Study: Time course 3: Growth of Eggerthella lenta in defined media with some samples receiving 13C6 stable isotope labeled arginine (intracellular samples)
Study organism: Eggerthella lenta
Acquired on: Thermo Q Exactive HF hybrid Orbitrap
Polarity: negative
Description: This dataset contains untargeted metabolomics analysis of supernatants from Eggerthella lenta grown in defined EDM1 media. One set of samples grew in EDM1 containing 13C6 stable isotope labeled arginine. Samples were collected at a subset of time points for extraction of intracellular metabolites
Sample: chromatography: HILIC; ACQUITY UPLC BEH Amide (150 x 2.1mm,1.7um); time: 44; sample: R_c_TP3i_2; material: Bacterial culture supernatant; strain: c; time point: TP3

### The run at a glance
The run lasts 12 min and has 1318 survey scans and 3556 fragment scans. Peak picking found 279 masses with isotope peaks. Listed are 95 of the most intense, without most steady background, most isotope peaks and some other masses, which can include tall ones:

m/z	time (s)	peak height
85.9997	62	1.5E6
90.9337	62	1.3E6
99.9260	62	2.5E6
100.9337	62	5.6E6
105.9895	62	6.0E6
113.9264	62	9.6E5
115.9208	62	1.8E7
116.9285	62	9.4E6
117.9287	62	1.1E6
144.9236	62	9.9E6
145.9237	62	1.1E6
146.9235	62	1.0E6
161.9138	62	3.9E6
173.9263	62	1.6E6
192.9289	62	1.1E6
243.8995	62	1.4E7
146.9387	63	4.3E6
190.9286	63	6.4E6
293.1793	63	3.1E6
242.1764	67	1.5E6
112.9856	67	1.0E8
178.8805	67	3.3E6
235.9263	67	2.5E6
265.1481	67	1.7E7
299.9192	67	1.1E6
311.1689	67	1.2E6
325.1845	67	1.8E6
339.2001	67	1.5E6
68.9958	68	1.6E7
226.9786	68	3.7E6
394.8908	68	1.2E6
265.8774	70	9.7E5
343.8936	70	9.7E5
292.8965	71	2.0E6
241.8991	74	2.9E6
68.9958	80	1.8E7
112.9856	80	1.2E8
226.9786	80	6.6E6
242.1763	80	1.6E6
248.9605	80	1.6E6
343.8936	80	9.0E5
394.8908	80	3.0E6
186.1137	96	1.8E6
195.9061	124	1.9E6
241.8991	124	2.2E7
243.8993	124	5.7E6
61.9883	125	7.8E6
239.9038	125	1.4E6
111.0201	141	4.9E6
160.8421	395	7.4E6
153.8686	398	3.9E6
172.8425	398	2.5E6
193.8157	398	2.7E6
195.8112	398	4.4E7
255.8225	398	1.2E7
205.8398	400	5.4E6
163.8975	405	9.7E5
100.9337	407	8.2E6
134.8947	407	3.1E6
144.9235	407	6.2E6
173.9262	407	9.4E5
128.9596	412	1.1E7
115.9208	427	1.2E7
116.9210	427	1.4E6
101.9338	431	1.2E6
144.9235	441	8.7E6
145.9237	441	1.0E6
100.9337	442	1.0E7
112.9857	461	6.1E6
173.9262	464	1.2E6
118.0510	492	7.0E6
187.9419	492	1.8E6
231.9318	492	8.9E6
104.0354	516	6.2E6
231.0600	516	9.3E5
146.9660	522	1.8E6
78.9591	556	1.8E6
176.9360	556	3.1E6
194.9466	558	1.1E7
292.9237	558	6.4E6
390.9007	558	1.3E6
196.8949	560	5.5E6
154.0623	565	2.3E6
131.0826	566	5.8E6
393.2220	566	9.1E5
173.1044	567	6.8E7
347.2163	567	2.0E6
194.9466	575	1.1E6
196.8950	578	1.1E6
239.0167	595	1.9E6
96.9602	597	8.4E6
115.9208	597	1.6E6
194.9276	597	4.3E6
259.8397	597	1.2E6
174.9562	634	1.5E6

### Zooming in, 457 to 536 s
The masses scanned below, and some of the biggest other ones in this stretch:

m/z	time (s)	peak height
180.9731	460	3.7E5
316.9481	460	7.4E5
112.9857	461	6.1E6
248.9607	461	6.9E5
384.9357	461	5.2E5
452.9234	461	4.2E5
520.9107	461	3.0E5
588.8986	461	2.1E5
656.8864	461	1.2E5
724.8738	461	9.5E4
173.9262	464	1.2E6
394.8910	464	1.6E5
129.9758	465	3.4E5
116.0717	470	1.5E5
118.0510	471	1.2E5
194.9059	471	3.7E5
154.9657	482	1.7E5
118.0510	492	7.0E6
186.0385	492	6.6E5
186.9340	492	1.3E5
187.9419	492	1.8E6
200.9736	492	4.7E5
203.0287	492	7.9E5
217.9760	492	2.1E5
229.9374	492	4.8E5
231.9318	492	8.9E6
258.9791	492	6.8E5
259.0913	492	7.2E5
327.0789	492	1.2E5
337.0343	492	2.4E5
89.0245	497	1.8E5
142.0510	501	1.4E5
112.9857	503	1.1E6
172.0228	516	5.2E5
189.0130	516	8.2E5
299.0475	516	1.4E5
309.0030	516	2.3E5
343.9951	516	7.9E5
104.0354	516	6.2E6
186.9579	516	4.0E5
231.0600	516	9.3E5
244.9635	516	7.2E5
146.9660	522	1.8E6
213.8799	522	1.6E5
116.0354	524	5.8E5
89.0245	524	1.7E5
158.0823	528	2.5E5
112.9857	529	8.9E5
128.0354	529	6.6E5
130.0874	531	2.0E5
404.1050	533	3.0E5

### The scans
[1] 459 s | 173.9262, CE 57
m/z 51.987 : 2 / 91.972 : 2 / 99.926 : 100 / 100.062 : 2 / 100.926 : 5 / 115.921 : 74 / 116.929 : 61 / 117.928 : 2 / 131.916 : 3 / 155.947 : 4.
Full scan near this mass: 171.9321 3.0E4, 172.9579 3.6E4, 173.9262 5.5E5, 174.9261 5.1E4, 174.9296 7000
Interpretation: Reads as metal adduct ion. Estimated probability 0.86.

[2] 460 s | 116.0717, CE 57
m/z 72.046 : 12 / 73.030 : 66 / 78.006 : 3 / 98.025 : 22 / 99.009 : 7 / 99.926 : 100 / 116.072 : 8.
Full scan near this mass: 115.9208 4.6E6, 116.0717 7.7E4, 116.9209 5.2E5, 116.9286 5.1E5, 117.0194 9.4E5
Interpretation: Peaks explained: 73.030 C3H5O2-, 72.046 C3H6NO-. C5H10NO2-; most likely C5H11NO2 as [M-H]-. No structure assigned. The spectrum may be mixed.

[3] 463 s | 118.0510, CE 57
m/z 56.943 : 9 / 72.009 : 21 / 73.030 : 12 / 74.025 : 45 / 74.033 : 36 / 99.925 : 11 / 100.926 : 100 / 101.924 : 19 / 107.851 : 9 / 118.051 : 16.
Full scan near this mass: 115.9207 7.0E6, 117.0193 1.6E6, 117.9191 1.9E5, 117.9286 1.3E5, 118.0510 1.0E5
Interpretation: Not annotated. The spectrum may be mixed.

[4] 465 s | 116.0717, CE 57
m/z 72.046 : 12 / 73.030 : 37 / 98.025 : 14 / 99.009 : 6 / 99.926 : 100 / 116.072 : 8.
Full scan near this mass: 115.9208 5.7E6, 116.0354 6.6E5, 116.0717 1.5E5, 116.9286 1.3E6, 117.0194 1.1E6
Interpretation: Fragments: 73.030 C3H5O2-, 72.046 C3H6NO-. C5H10NO2-; most likely C5H11NO2 as [M-H]-. No structure assigned. Some main peaks are unassigned, so the spectrum may be mixed. The spectrum may be mixed.

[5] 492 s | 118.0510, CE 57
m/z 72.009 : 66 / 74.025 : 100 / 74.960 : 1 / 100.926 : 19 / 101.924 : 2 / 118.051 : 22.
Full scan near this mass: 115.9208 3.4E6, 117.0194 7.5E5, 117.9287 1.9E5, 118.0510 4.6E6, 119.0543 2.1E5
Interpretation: Composition C4H8NO3-; not identified further. Estimated probability 1.00. Likely class: Carboxylic acids and derivatives.

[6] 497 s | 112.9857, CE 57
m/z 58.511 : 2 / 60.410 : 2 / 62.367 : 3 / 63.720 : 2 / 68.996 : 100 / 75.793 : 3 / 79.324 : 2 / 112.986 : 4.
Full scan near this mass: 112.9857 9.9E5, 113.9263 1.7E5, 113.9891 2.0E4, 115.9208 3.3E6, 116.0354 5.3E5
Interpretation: Mass differences fit CO2 to 68.996. [M-H]- of C2HF3O2; best candidate, uncertain: Trifluoroacetic acid, O=C(O)C(F)(F)F. Estimated probability 0.59. Likely class: Carboxylic acids and derivatives. This scan alone may not settle the call.
Possible structures for C2HF3O2 [M-H]- (probability): Trifluoroacetic acid, O=C(O)C(F)(F)F, p=59%; 2,2-difluoro-2-hydroxyacetyl fluoride, O=C(F)C(O)(F)F, p=6%; 3,3,4-trifluorodioxetane, FC1OOC1(F)F, p=4%; none of these, p=31%

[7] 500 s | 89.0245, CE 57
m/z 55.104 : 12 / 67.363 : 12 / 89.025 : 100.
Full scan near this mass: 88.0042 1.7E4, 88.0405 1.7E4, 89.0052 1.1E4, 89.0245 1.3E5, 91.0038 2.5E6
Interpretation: Best ion formula, uncertain: C3H5O3-. This scan alone may not settle the call.

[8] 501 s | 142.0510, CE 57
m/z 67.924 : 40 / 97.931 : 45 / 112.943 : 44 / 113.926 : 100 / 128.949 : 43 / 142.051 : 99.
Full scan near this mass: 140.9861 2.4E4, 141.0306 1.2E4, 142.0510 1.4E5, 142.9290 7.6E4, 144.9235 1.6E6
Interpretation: Best ion formula, uncertain: C6H8NO3-. Some main peaks are unassigned, so the spectrum may be mixed.

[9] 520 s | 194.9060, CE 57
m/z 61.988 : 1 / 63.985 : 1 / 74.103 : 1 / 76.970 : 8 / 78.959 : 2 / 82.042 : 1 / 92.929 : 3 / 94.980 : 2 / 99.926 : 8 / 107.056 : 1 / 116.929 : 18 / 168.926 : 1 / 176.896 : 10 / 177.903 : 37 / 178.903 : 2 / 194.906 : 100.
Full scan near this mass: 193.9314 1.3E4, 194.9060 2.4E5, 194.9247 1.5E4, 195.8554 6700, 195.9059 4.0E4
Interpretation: Reads as inorganic or metal-containing ion. Estimated probability 0.80.

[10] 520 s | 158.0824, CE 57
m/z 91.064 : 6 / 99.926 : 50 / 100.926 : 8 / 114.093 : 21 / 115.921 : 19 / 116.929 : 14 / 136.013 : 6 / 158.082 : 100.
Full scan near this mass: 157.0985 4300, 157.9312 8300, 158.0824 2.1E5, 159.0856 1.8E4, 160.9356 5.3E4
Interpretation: Reads as inorganic or metal-containing ion. Estimated probability 0.80.

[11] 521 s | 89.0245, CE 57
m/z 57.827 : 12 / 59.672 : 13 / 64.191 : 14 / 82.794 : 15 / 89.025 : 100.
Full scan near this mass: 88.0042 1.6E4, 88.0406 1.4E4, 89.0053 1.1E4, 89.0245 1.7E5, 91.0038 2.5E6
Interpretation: Best ion formula, uncertain: C3H5O3-. This scan alone may not settle the call.

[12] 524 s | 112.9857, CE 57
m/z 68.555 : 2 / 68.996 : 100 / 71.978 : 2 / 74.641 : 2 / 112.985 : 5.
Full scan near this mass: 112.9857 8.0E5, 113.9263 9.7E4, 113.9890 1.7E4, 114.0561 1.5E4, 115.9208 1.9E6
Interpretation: Mass differences fit CO2 to 68.996. Tentatively Trifluoroacetic acid, O=C(O)C(F)(F)F or a related isomer (C2HF3O2, [M-H]-). Estimated probability 0.52. Likely class: Carboxylic acids and derivatives.
Possible structures for C2HF3O2 [M-H]- (probability): Trifluoroacetic acid, O=C(O)C(F)(F)F, p=49%; none of these, p=51%

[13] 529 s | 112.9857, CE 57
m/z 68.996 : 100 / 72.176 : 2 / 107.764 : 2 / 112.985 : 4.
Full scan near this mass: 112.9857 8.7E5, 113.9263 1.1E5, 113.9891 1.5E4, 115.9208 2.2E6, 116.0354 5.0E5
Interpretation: Mass differences fit CO2 to 68.996. Likely Trifluoroacetic acid, O=C(O)C(F)(F)F (C2HF3O2, [M-H]-). Estimated probability 0.72. Likely class: Carboxylic acids and derivatives. This scan alone may not settle the call.
Possible structures for C2HF3O2 [M-H]- (probability): Trifluoroacetic acid, O=C(O)C(F)(F)F, p=72%; none of these, p=28%

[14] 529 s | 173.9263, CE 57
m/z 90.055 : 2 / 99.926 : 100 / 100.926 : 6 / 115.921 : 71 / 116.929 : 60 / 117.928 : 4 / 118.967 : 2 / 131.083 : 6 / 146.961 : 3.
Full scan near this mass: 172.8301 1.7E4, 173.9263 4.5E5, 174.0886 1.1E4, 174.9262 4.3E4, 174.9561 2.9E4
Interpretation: Reads as metal adduct ion. Estimated probability 0.86.

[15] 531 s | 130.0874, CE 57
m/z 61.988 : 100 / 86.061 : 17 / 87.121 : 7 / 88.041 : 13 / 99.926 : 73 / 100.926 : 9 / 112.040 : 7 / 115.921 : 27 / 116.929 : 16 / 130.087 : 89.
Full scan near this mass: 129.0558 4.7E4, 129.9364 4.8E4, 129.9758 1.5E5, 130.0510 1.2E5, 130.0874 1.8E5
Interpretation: Fragment formulas: 88.041 C3H6NO2-, 86.061 C4H8NO-. Best ion formula, uncertain: C6H12NO2-. Some main peaks are unassigned, so the spectrum may be mixed. The spectrum may be mixed.

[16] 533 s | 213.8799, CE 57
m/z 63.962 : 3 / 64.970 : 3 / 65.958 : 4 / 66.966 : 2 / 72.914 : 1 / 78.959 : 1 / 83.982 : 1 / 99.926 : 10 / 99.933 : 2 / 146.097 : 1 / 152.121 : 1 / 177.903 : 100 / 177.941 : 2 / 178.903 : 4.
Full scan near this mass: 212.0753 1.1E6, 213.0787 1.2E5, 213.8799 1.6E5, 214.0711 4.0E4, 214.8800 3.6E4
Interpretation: Reads as inorganic or metal-containing ion. Estimated probability 0.80.

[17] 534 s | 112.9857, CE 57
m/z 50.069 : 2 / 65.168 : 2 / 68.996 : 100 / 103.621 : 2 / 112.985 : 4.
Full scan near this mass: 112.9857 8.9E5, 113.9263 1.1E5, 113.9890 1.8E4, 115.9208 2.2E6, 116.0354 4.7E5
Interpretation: Mass differences fit CO2 to 68.996. [M-H]- of C2HF3O2; best candidate, uncertain: Trifluoroacetic acid, O=C(O)C(F)(F)F. Estimated probability 0.52. Likely class: Carboxylic acids and derivatives. This scan alone may not settle the call.
Possible structures for C2HF3O2 [M-H]- (probability): Trifluoroacetic acid, O=C(O)C(F)(F)F, p=52%; 2,2-difluoro-2-hydroxyacetyl fluoride, O=C(F)C(O)(F)F, p=6%; 3,3,4-trifluorodioxetane, FC1OOC1(F)F, p=3%; none of these, p=39%

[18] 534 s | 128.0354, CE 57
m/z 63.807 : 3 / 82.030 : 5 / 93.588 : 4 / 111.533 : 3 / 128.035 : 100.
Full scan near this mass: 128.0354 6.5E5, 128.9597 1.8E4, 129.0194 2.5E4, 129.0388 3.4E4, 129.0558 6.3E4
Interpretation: Mass differences fit CH2O2 to 82.030. Composition C5H6NO3-; not identified further. This scan alone may not settle the call.

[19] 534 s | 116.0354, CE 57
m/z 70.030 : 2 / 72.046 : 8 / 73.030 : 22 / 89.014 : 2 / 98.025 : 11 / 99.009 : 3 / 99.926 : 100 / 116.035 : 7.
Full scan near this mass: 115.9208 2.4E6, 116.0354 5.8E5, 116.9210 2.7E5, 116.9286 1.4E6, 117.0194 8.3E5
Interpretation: Composition C4H6NO3-; not identified further. Some main peaks are unassigned, so the spectrum may be mixed. The spectrum may be mixed.

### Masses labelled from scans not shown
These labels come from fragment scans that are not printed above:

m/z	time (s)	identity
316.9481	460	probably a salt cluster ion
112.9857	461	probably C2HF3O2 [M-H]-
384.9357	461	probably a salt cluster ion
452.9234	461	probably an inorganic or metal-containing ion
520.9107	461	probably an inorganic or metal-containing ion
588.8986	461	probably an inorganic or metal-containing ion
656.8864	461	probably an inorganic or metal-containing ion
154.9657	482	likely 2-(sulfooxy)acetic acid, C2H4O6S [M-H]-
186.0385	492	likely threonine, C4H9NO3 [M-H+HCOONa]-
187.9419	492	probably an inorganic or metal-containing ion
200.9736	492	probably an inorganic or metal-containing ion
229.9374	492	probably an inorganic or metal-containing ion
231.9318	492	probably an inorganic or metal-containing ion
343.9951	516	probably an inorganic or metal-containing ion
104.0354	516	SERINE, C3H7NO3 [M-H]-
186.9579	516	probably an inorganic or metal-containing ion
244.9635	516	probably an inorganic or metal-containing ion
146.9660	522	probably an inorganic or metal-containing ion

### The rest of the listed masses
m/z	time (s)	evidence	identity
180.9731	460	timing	probably [M-H+HCOONa]- of the molecule that gives 112.9857 (C2HF3O2)
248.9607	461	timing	probably [2M+Na-2H]- of the molecule that gives 112.9857 (C2HF3O2)
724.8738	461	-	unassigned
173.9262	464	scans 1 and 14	probably a metal adduct ion
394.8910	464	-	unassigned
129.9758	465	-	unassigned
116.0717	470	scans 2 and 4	probably C5H11NO2 [M-H]- (the spectrum may be mixed)
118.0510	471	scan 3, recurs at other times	unassigned (perhaps background, or a peak's tail)
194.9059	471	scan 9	probably an inorganic or metal-containing ion
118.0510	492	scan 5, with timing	probably [M-H]- of the molecule that gives 186.0385 (likely threonine)
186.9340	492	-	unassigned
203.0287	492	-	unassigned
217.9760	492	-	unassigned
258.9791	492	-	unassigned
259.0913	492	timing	probably [2M+Na-2H]- of the molecule that gives 186.0385 (likely threonine)
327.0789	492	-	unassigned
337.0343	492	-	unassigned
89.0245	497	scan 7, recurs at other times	tentatively C3H5O3- (perhaps background, or a peak's tail)
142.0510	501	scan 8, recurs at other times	tentatively C6H8NO3- (the spectrum may be mixed) (perhaps background, or a peak's tail)
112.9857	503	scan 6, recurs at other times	tentatively Trifluoroacetic acid, C2HF3O2 [M-H]-, usually a lab contaminant (perhaps background, or a peak's tail)
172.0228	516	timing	probably [M-H+HCOONa]- of the molecule that gives 104.0354 (SERINE)
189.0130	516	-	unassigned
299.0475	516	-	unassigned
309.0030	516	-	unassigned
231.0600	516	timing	probably [2M+Na-2H]- of the molecule that gives 104.0354 (SERINE)
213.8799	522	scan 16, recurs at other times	probably an inorganic or metal-containing ion (perhaps background, or a peak's tail)
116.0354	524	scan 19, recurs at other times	probably C4H6NO3- (the spectrum may be mixed) (perhaps background, or a peak's tail)
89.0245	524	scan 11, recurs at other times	tentatively C3H5O3- (perhaps background, or a peak's tail)
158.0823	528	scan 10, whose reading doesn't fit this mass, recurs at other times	unassigned (perhaps background, or a peak's tail)
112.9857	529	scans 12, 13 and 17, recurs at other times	likely Trifluoroacetic acid, C2HF3O2 [M-H]-, usually a lab contaminant (perhaps background, or a peak's tail)
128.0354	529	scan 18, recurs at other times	probably C5H6NO3- (perhaps background, or a peak's tail)
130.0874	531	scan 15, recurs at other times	tentatively C6H12NO2- (the spectrum may be mixed) (perhaps background, or a peak's tail)
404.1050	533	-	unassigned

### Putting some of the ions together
- At 461 s, 3 masses probably come from one molecule, C2HF3O2: 112.9857 [M-H]-, 180.9731 [M-H+HCOONa]- and 248.9607 [2M+Na-2H]-.
- At 492 s, 3 masses probably come from one molecule, likely threonine (C4H9NO3): 186.0385 [M-H+HCOONa]-, 118.0510 [M-H]- and 259.0913 [2M+Na-2H]-.
- At 516 s, 3 masses probably come from one molecule, SERINE (C3H7NO3): 104.0354 [M-H]-, 172.0228 [M-H+HCOONa]- and 231.0600 [2M+Na-2H]-.